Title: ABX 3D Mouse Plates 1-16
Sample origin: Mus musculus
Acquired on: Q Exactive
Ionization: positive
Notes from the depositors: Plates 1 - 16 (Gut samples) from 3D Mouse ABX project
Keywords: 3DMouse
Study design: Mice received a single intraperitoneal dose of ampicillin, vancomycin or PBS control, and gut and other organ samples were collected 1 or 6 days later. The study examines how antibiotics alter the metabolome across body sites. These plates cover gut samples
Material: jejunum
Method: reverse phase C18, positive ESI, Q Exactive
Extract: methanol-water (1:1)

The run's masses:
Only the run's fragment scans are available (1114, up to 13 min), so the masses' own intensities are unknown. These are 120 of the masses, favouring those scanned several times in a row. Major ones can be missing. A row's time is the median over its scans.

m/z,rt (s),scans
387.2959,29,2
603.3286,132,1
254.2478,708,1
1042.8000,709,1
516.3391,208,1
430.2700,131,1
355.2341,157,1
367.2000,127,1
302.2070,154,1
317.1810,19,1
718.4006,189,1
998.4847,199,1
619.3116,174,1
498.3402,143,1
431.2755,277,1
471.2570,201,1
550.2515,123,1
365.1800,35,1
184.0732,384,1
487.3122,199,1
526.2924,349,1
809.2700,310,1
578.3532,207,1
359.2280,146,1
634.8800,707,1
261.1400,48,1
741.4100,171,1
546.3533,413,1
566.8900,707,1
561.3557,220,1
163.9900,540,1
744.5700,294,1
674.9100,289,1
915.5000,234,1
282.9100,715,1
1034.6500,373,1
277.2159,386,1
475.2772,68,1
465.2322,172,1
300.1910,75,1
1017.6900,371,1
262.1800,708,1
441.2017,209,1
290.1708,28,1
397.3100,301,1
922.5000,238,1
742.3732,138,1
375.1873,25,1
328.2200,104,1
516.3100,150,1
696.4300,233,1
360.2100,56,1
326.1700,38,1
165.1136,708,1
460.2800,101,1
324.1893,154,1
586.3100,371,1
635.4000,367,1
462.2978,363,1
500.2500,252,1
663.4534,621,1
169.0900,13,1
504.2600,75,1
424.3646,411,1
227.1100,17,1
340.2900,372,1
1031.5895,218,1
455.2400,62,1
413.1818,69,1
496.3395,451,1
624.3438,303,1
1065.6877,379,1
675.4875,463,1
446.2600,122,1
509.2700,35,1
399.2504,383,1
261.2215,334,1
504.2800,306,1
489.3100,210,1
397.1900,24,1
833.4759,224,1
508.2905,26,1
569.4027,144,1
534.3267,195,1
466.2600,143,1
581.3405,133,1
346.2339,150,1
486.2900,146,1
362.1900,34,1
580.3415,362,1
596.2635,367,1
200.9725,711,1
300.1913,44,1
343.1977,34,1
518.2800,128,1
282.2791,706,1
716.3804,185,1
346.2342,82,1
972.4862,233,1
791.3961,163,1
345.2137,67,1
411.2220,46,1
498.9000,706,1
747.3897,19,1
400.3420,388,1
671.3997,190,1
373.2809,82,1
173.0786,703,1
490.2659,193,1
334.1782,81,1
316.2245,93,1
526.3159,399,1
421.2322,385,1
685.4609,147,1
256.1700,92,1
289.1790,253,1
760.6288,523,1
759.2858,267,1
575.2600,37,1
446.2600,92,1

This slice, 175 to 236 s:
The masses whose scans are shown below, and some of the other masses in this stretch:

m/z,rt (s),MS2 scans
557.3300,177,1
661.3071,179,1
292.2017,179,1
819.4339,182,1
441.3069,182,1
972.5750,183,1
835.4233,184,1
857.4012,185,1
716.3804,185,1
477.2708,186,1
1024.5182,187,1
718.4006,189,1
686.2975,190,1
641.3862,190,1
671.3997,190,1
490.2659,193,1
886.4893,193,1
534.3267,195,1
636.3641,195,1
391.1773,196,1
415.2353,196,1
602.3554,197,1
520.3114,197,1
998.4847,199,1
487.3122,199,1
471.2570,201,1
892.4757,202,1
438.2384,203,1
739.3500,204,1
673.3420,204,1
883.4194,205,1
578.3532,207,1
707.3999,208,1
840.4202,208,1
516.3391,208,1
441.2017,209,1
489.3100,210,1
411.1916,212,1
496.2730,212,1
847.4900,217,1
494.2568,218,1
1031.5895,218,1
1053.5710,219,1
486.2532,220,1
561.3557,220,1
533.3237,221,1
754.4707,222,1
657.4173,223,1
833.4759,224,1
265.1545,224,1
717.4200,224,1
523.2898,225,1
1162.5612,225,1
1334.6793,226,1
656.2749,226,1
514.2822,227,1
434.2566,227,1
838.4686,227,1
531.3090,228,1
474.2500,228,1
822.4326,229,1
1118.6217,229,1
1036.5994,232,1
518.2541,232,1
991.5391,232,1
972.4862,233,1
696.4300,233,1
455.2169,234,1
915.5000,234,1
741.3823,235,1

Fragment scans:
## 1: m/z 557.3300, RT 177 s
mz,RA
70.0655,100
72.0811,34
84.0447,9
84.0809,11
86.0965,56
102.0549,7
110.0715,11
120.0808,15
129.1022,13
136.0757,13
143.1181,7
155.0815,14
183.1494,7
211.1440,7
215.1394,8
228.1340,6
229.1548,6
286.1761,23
Ion formula probably C25H45N6O8+. This spectrum alone may not be enough to confirm it.
Annotated peaks: 70.0655 C4H8N+ | 72.0811 C4H10N+ | 84.0447 C4H6NO+ | 84.0809 C5H10N+ | 86.0965 C5H12N+ | 102.0549 C4H8NO2+ | 110.0715 C5H8N3+ | 120.0808 C8H10N+ | 136.0757 C8H10NO+ | 143.1181 C7H15N2O+ | 155.0815 C7H11N2O2+ | 183.1494 C10H19N2O+ | 211.1440 C11H19N2O2+ | 215.1394 C10H19N2O3+ | 228.1340 C10H18N3O3+ | 229.1548 C11H21N2O3+ | 286.1761 C13H24N3O4+

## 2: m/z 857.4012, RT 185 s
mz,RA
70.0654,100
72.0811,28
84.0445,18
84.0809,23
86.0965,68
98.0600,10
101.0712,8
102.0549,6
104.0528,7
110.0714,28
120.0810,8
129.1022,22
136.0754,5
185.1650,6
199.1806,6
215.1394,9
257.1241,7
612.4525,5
Low-mass fragments fit 120.0810 C8H10N+, 110.0714 C5H8N3+, 102.0549 C4H8NO2+, 101.0712 C4H9N2O+, 98.0600 C5H8NO+, 86.0965 C5H12N+, 84.0809 C5H10N+, 84.0445 C4H6NO+, 72.0811 C4H10N+, 70.0654 C4H8N+. No formula scored well. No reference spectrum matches.

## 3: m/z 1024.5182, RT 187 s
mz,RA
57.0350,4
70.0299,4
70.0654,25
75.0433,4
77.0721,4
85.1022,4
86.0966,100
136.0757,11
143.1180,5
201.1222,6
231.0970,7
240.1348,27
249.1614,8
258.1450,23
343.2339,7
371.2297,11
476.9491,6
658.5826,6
Ion formula probably C46H74N9O17+.
Annotated peaks: 70.0654 C4H8N+ | 86.0966 C5H12N+ | 136.0757 C8H10NO+ | 143.1180 C7H15N2O+ | 231.0970 C9H15N2O5+ | 240.1348 C11H18N3O3+ | 258.1450 C11H20N3O4+ | 343.2339 C16H31N4O4+

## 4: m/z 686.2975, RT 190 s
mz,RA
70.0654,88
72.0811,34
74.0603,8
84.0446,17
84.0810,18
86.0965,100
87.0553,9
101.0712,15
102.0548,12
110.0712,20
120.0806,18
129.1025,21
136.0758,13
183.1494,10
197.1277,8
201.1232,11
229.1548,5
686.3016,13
Low-mass fragments fit 136.0758 C8H10NO+, 120.0806 C8H10N+, 110.0712 C5H8N3+, 102.0548 C4H8NO2+, 101.0712 C4H9N2O+, 87.0553 C3H7N2O+, 86.0965 C5H12N+, 84.0810 C5H10N+, 84.0446 C4H6NO+, 74.0603 C3H8NO+, 72.0811 C4H10N+, 70.0654 C4H8N+. Ranked ion formulas (unconfirmed): C27H48N3O17+ 0.27. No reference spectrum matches.

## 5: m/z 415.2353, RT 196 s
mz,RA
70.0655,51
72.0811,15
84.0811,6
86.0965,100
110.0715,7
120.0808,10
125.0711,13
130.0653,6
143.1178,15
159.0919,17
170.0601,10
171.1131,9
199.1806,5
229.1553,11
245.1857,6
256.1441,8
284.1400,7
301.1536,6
Likely formula C22H30N4O4 ([M+H]+, ion C22H31N4O4+).
Annotated peaks: 70.0655 C4H8N+ | 72.0811 C4H10N+ | 84.0811 C5H10N+ | 86.0965 C5H12N+ | 110.0715 C5H8N3+ | 120.0808 C8H10N+ | 125.0711 C6H9N2O+ | 130.0653 C9H8N+ | 143.1178 C7H15N2O+ | 159.0919 C10H11N2+ | 170.0601 C11H8NO+ | 171.1131 C8H15N2O2+ | 199.1806 C11H23N2O+ | 229.1553 C11H21N2O3+ | 245.1857 C12H25N2O3+ | 256.1441 C15H18N3O+ | 284.1400 C16H18N3O2+ | 301.1536 C17H21N2O3+
Chance of each structure for C22H30N4O4 [M+H]+: CCC(C)C(NC(=O)C1CCCN1C(=O)C(N)Cc1c[nH]c2ccccc12)C(=O)O: 49% | CC(C)CC(NC(=O)C1CCCN1C(=O)C(N)Cc1c[nH]c2ccccc12)C(=O)O: 5% | something else: 46%

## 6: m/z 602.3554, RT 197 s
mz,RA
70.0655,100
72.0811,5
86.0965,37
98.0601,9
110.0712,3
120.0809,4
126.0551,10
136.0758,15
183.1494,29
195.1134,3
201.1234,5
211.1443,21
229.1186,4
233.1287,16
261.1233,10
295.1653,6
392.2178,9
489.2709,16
Likely formula C31H47N5O7 ([M+H]+, ion C31H48N5O7+). Class: Polypeptides.
Annotated peaks: 70.0655 C4H8N+ | 72.0811 C4H10N+ | 86.0965 C5H12N+ | 98.0601 C5H8NO+ | 120.0809 C8H10N+ | 126.0551 C6H8NO2+ | 136.0758 C8H10NO+ | 183.1494 C10H19N2O+ | 201.1234 C9H17N2O3+ | 211.1443 C11H19N2O2+ | 233.1287 C13H17N2O2+ | 261.1233 C14H17N2O3+ | 295.1653 C15H23N2O4+ | 392.2178 C20H30N3O5+ | 489.2709 C25H37N4O6+

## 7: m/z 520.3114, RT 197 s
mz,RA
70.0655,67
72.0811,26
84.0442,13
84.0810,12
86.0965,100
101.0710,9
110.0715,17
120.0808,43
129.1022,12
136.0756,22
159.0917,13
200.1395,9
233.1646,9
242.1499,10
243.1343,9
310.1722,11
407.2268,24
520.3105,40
Low-mass fragments fit 159.0917 C10H11N2+, 136.0756 C8H10NO+, 120.0808 C8H10N+, 110.0715 C5H8N3+, 101.0710 C4H9N2O+, 86.0965 C5H12N+, 84.0810 C5H10N+, 84.0442 C4H6NO+, 72.0811 C4H10N+, 70.0655 C4H8N+. No formula scored well. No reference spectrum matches.

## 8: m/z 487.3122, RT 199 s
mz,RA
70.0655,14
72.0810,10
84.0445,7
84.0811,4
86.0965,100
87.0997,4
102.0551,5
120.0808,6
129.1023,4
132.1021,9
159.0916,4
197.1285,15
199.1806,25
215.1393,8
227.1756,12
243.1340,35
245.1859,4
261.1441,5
Likely formula C23H42N4O7 ([M+H]+, ion C23H43N4O7+).
Annotated peaks: 70.0655 C4H8N+ | 72.0810 C4H10N+ | 84.0445 C4H6NO+ | 84.0811 C5H10N+ | 86.0965 C5H12N+ | 102.0551 C4H8NO2+ | 120.0808 C8H10N+ | 132.1021 C6H14NO2+ | 197.1285 C10H17N2O2+ | 199.1806 C11H23N2O+ | 215.1393 C10H19N2O3+ | 227.1756 C12H23N2O2+ | 243.1340 C11H19N2O4+ | 261.1441 C11H21N2O5+

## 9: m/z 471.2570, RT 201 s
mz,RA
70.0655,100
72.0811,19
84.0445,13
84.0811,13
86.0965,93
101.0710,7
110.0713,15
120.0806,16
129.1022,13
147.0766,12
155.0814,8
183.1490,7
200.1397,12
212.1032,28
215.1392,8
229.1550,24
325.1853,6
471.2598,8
Likely formula C20H34N6O7 ([M+H]+, ion C20H35N6O7+). Class: Polypeptides.
Annotated peaks: 70.0655 C4H8N+ | 72.0811 C4H10N+ | 84.0445 C4H6NO+ | 84.0811 C5H10N+ | 86.0965 C5H12N+ | 101.0710 C4H9N2O+ | 110.0713 C5H8N3+ | 120.0806 C8H10N+ | 147.0766 C5H11N2O3+ | 155.0814 C7H11N2O2+ | 183.1490 C10H19N2O+ | 200.1397 C9H18N3O2+ | 212.1032 C9H14N3O3+ | 215.1392 C10H19N2O3+ | 229.1550 C11H21N2O3+ | 471.2598 precursor
Chance of each structure for C20H34N6O7 [M+H]+: CCC(C)C(NC(=O)C(CC(N)=O)NC(=O)C1CCCN1)C(=O)NC(CCC(N)=O)C(=O)O (in silico): 7% | CC(C)CC(NC(=O)C(CC(N)=O)NC(=O)C1CCCN1)C(=O)NC(CCC(N)=O)C(=O)O (in silico): 4% | something else: 89%

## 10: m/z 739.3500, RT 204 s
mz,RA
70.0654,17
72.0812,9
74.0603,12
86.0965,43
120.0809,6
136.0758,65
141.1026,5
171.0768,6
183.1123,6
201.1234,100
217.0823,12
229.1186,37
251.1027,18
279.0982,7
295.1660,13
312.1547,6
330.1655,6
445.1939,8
Likely formula C33H50N6O13 ([M+H]+, ion C33H51N6O13+). Class: Polypeptides.
Annotated peaks: 70.0654 C4H8N+ | 72.0812 C4H10N+ | 74.0603 C3H8NO+ | 86.0965 C5H12N+ | 120.0809 C8H10N+ | 136.0758 C8H10NO+ | 141.1026 C7H13N2O+ | 171.0768 C7H11N2O3+ | 183.1123 C9H15N2O2+ | 201.1234 C9H17N2O3+ | 217.0823 C8H13N2O5+ | 229.1186 C10H17N2O4+ | 251.1027 C12H15N2O4+ | 312.1547 C14H22N3O5+ | 330.1655 C14H24N3O6+ | 445.1939 C18H29N4O9+

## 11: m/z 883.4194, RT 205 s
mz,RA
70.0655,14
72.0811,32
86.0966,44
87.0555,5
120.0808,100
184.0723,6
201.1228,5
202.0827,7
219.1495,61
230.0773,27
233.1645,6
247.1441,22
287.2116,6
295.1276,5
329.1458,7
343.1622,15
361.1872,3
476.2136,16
Likely formula C42H58N8O13 ([M+H]+, ion C42H59N8O13+). Class: Carboxylic acids and derivatives.
Annotated peaks: 70.0655 C4H8N+ | 72.0811 C4H10N+ | 86.0966 C5H12N+ | 87.0555 C3H7N2O+ | 120.0808 C8H10N+ | 201.1228 C9H17N2O3+ | 219.1495 C13H19N2O+ | 230.0773 C8H12N3O5+ | 233.1645 C14H21N2O+ | 247.1441 C14H19N2O2+ | 287.2116 C18H27N2O+
Chance of each structure for C42H58N8O13 [M+H]+: CCC(C)C(NC(=O)C(CC(=O)O)NC(=O)C(CC(N)=O)NC(=O)C(NC(=O)C(N)Cc1ccccc1)C(C)C)C(=O)NC(Cc1ccccc1)C(=O)NC(CCC(=O)O)C(=O)O (in silico): 11% | something else: 89%

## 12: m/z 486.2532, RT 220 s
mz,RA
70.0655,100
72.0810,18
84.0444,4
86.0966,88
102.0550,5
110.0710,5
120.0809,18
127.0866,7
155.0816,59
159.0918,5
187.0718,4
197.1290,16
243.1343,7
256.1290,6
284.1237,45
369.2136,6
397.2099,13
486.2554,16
Likely formula C21H35N5O8 ([M+H]+, ion C21H36N5O8+). Class: Polypeptides.
Annotated peaks: 70.0655 C4H8N+ | 72.0810 C4H10N+ | 84.0444 C4H6NO+ | 86.0966 C5H12N+ | 102.0550 C4H8NO2+ | 110.0710 C5H8N3+ | 120.0809 C8H10N+ | 127.0866 C6H11N2O+ | 155.0816 C7H11N2O2+ | 159.0918 C10H11N2+ | 187.0718 C7H11N2O4+ | 197.1290 C10H17N2O2+ | 243.1343 C11H19N2O4+ | 256.1290 C11H18N3O4+ | 284.1237 C12H18N3O5+ | 369.2136 C17H29N4O5+ | 486.2554 precursor
Chance of each structure for C21H35N5O8 [M+H]+: CCC(C)C(NC(=O)C(CCC(=O)O)NC(=O)CNC(=O)C1CCCN1)C(=O)NC(C)C(=O)O (in silico): 7% | CC(C)CC(NC(=O)C(CCC(=O)O)NC(=O)CNC(=O)C1CCCN1)C(=O)NC(C)C(=O)O (in silico): 3% | something else: 90%

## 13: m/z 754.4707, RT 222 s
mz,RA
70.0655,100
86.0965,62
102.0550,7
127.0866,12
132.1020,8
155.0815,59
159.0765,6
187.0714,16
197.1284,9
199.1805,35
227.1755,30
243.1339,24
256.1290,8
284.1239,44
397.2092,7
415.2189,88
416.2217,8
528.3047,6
Likely formula C36H63N7O10 ([M+H]+, ion C36H64N7O10+).
Annotated peaks: 70.0655 C4H8N+ | 86.0965 C5H12N+ | 102.0550 C4H8NO2+ | 127.0866 C6H11N2O+ | 132.1020 C6H14NO2+ | 155.0815 C7H11N2O2+ | 159.0765 C6H11N2O3+ | 187.0714 C7H11N2O4+ | 197.1284 C10H17N2O2+ | 199.1805 C11H23N2O+ | 227.1755 C12H23N2O2+ | 243.1339 C11H19N2O4+ | 256.1290 C11H18N3O4+ | 284.1239 C12H18N3O5+ | 397.2092 C18H29N4O6+ | 415.2189 C18H31N4O7+

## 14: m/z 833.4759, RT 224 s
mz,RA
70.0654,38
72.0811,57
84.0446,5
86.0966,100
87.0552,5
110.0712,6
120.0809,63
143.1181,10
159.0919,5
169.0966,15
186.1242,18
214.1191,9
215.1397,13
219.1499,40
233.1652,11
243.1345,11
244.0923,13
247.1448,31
Ion formula C40H65N8O11+; adduct and structure open. Class: Carboxylic acids and derivatives.
Annotated peaks: 70.0654 C4H8N+ | 72.0811 C4H10N+ | 84.0446 C4H6NO+ | 86.0966 C5H12N+ | 87.0552 C3H7N2O+ | 110.0712 C5H8N3+ | 120.0809 C8H10N+ | 143.1181 C7H15N2O+ | 159.0919 C10H11N2+ | 169.0966 C8H13N2O2+ | 186.1242 C8H16N3O2+ | 214.1191 C9H16N3O3+ | 215.1397 C10H19N2O3+ | 219.1499 C13H19N2O+ | 233.1652 C14H21N2O+ | 244.0923 C9H14N3O5+ | 247.1448 C14H19N2O2+

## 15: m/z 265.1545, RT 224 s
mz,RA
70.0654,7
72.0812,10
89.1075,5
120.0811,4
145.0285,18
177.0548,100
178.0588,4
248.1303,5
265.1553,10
C14H20N2O3, seen as [M+H]+. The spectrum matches Feruloylputrescine, COc1cc(C=CC(=O)NCCCCN)ccc1O (MSI level 2). Class: Phenylpropanoids and polyketides / Cinnamic acids and derivatives.
Annotated peaks: 72.0812 C4H10N+ from *CCCCN | 89.1075 C4H13N2+ from *NCCCCN | 145.0285 C9H5O2+ | 177.0548 C10H9O3+ feruloyl acylium | 265.1553 precursor

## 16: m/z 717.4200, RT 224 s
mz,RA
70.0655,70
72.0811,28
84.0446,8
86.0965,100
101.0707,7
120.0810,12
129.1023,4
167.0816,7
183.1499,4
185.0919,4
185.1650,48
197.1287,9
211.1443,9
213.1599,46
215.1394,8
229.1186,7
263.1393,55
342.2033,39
Likely formula C36H56N6O9 ([M+H]+, ion C36H57N6O9+). Class: Carboxylic acids and derivatives.
Annotated peaks: 70.0655 C4H8N+ | 72.0811 C4H10N+ | 84.0446 C4H6NO+ | 86.0965 C5H12N+ | 101.0707 C4H9N2O+ | 120.0810 C8H10N+ | 167.0816 C8H11N2O2+ | 183.1499 C10H19N2O+ | 185.1650 C10H21N2O+ | 197.1287 C10H17N2O2+ | 211.1443 C11H19N2O2+ | 213.1599 C11H21N2O2+ | 215.1394 C10H19N2O3+ | 229.1186 C10H17N2O4+ | 263.1393 C14H19N2O3+ | 342.2033 C16H28N3O5+
Chance of each structure for C36H56N6O9 [M+H]+: CCC(C)C(N)C(=O)NC(C(=O)NC(CCC(=O)O)C(=O)NC(C(=O)N1CCCC1C(=O)NC(Cc1ccccc1)C(=O)O)C(C)CC)C(C)C (in silico): 10% | something else: 90%

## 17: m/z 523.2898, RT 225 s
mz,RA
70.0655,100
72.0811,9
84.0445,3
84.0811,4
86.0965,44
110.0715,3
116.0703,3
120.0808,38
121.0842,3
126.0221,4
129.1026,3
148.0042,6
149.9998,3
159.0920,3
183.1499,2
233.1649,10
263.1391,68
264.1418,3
Ion formula C29H39N4O5+; adduct and structure open.
Annotated peaks: 70.0655 C4H8N+ | 72.0811 C4H10N+ | 86.0965 C5H12N+ | 120.0808 C8H10N+ | 233.1649 C14H21N2O+ | 263.1391 C14H19N2O3+

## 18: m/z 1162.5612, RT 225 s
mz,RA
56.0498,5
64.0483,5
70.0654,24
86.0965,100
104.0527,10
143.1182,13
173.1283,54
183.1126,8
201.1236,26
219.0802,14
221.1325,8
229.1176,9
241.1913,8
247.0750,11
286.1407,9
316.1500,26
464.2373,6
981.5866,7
Low-mass fragments fit 143.1182 C7H15N2O+, 86.0965 C5H12N+, 70.0654 C4H8N+, 56.0498 C3H6N+. No formula scored well. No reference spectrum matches.

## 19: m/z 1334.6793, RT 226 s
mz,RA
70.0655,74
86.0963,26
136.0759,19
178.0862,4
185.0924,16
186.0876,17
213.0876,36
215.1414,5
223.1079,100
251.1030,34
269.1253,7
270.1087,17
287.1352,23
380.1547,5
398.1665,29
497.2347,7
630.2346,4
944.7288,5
Low-mass fragments fit 136.0759 C8H10NO+, 86.0963 C5H12N+, 70.0655 C4H8N+. No formula scored well. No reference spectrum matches.

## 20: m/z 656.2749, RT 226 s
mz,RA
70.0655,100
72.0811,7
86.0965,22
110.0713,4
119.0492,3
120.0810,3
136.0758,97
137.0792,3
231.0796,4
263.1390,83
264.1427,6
Ion formula C32H42N5O8S+; adduct and structure open. Class: Carboxylic acids and derivatives.
Annotated peaks: 70.0655 C4H8N+ | 72.0811 C4H10N+ | 86.0965 C5H12N+ | 136.0758 C8H10NO+ | 263.1390 C14H19N2O3+

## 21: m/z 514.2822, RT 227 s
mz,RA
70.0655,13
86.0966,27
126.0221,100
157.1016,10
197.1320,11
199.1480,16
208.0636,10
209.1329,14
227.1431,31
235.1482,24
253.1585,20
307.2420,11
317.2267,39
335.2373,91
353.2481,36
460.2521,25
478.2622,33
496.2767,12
[M+H]+ of C26H43NO7S; best candidate, uncertain: 7-oxo-taurodeoxycholate, CC(CCC(=O)NCCS(=O)(=O)O)C1CCC2C3C(=O)CC4CC(O)CCC4(C)C3CC(O)C12C. Class: Steroids and steroid derivatives.
Annotated peaks: 70.0655 C4H8N+ | 86.0966 C5H12N+ | 126.0221 C2H8NO3S+ | 157.1016 C12H13+ | 197.1320 C15H17+ | 199.1480 C15H19+ | 208.0636 C7H14NO4S+ | 209.1329 C16H17+ | 227.1431 C16H19O+ | 235.1482 C18H19+ | 253.1585 C18H21O+ | 307.2420 C23H31+ | 317.2267 C24H29+ | 335.2373 C24H31O+ | 353.2481 C24H33O2+ | 460.2521 C26H38NO4S+ | 478.2622 C26H40NO5S+
Chance of each structure for C26H43NO7S [M+H]+: 7-oxo-taurodeoxycholate, CC(CCC(=O)NCCS(=O)(=O)O)C1CCC2C3C(=O)CC4CC(O)CCC4(C)C3CC(O)C12C: 55% | something else: 45%

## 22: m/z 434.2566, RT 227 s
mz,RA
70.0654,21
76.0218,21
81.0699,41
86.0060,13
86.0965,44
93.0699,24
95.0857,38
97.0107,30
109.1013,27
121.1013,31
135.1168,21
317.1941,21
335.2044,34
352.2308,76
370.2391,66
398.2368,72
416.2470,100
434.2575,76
Likely formula C21H39NO6S ([M+H]+, ion C21H40NO6S+).
Annotated peaks: 70.0654 C4H8N+ | 76.0218 C2H6NS+ | 81.0699 C6H9+ | 86.0060 C3H4NS+ | 86.0965 C5H12N+ | 93.0699 C7H9+ | 95.0857 C7H11+ | 97.0107 C5H5S+ | 109.1013 C8H13+ | 121.1013 C9H13+ | 135.1168 C10H15+ | 317.1941 C20H29OS+ | 335.2044 C20H31O2S+ | 352.2308 C20H34NO2S+ | 398.2368 C21H36NO4S+ | 416.2470 C21H38NO5S+ | 434.2575 precursor

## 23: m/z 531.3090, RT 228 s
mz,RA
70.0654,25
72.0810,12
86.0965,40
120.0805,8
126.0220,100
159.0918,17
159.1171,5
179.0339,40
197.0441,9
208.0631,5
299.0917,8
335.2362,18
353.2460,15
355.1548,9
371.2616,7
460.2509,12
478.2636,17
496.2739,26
Comes out with scan 21, and the two masses fit one molecule, C26H43NO7S, as [M+H]+ there and [M+NH4]+ here. So this ion is probably C26H47N2O7S+.
Annotated peaks: 70.0654 C4H8N+ | 72.0810 C4H10N+ | 86.0965 C5H12N+ | 120.0805 C8H10N+ | 126.0220 C2H8NO3S+ | 159.0918 C10H11N2+ | 159.1171 C12H15+ | 179.0339 C9H7O4+ | 197.0441 C9H9O5+ | 299.0917 C9H19N2O7S+ | 353.2460 C16H37N2O4S+ | 355.1548 C13H27N2O7S+ | 371.2616 C21H39O3S+ | 460.2509 C26H38NO4S+ | 478.2636 C26H40NO5S+ | 496.2739 C26H42NO6S+
Chance of each structure for C26H43NO7S [M+NH4]+: CC(CCC(=O)NCCS(=O)(=O)O)C1CCC2C3C(=O)C(O)C4CC(O)CCC4(C)C3CCC12C (in silico): 13% | 7-oxo-taurodeoxycholate, CC(CCC(=O)NCCS(=O)(=O)O)C1CCC2C3C(=O)CC4CC(O)CCC4(C)C3CC(O)C12C: 9% | CC(CCC(=O)NCCS(=O)(=O)O)C1CCC2C3C(=O)CC4C(O)C(O)CCC4(C)C3CCC12C (in silico): 3% | something else: 75%

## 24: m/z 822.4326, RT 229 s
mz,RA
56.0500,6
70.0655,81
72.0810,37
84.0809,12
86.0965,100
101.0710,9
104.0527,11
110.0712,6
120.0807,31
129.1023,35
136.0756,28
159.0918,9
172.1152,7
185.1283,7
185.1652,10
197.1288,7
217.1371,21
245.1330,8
Low-mass fragments fit 159.0918 C10H11N2+, 136.0756 C8H10NO+, 120.0807 C8H10N+, 110.0712 C5H8N3+, 101.0710 C4H9N2O+, 86.0965 C5H12N+, 84.0809 C5H10N+, 72.0810 C4H10N+, 70.0655 C4H8N+, 56.0500 C3H6N+. No formula scored well. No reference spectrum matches.

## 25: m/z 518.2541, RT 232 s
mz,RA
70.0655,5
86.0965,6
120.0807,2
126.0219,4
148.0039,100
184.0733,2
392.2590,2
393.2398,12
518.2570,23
Likely formula C26H41NO6S ([M+Na]+, ion C26H41NNaO6S+). Class: Steroids and steroid derivatives.
Annotated peaks: 70.0655 C4H8N+ | 86.0965 C5H12N+ | 393.2398 C24H34NaO3+ | 518.2570 precursor

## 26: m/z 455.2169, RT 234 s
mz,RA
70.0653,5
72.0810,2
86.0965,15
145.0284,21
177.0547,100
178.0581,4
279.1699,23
Likely formula C25H30N2O6 ([M+H]+, ion C25H31N2O6+). Class: Cinnamic acids and derivatives.
Annotated peaks: 70.0653 C4H8N+ | 86.0965 C5H12N+ | 145.0284 C9H5O2+ | 177.0547 C10H9O3+ | 279.1699 C15H23N2O3+
Chance of each structure for C25H30N2O6 [M+H]+: COc1cc(C=CC(=O)NCCCCCNC(=O)C=Cc2ccc(O)c(OC)c2)ccc1O (in silico): 21% | something else: 79%

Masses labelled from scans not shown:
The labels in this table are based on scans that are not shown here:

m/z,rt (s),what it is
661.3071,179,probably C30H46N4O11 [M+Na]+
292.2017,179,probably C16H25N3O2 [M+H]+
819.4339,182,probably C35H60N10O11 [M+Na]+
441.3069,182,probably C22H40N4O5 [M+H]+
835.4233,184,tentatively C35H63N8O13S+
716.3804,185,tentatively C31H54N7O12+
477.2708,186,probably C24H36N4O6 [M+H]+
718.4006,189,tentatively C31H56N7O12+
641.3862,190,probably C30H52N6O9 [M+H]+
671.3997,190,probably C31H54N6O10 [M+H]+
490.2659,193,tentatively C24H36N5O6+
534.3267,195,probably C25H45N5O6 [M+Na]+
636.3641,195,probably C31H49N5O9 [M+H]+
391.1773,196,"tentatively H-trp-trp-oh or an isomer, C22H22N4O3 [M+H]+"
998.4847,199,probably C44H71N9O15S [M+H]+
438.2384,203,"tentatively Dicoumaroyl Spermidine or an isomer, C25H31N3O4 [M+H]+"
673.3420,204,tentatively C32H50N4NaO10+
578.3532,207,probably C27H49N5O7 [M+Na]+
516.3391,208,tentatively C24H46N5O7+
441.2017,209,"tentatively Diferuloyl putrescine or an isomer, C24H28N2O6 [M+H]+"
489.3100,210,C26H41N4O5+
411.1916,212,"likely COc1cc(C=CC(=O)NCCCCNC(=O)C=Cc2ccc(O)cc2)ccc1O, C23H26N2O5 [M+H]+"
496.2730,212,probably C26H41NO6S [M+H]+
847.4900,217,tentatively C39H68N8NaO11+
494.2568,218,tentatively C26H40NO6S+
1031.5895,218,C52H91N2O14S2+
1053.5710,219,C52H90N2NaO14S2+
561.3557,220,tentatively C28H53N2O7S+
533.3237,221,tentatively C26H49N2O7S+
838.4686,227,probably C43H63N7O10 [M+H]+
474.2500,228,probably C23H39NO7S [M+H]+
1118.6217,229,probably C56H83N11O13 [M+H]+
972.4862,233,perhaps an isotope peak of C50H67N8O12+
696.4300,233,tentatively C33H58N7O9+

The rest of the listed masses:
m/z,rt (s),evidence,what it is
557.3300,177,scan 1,tentatively C25H45N6O8+
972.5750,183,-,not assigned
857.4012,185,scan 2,not assigned
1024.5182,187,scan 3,tentatively C46H74N9O17+
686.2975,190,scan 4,not assigned
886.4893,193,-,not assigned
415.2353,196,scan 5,probably C22H30N4O4 [M+H]+
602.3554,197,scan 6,probably C31H47N5O7 [M+H]+
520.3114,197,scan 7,not assigned
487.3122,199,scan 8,probably C23H42N4O7 [M+H]+
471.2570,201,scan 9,probably C20H34N6O7 [M+H]+
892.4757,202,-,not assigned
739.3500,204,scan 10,probably C33H50N6O13 [M+H]+
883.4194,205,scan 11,probably C42H58N8O13 [M+H]+
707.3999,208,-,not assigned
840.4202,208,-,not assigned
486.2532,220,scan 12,probably C21H35N5O8 [M+H]+
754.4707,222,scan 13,probably C36H63N7O10 [M+H]+
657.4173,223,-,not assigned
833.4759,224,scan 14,C40H65N8O11+
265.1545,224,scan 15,"putatively Feruloylputrescine, C14H20N2O3 [M+H]+"
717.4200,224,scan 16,probably C36H56N6O9 [M+H]+
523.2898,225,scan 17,C29H39N4O5+
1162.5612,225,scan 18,not assigned
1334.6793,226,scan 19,not assigned
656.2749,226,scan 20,C32H42N5O8S+
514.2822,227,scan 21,"tentatively 7-oxo-taurodeoxycholate, C26H43NO7S [M+H]+"
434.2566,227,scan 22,probably C21H39NO6S [M+H]+
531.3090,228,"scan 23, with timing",probably [M+NH4]+ of the molecule that gives 514.2822 (tentatively 7-oxo-taurodeoxycholate)
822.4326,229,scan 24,not assigned
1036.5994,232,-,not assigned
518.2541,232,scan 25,probably C26H41NO6S [M+Na]+
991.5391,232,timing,probably [2M+H]+ of the molecule that gives 518.2541 (C26H41NO6S)
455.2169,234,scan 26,probably C25H30N2O6 [M+H]+
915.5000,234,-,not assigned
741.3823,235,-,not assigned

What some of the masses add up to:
- At 227 s, 2 masses probably come from one molecule, tentatively 7-oxo-taurodeoxycholate (C26H43NO7S): 514.2822 [M+H]+ and 531.3090 [M+NH4]+.
- At 232 s, 2 masses probably come from one molecule, C26H41NO6S: 518.2541 [M+Na]+ and 991.5391 [2M+H]+.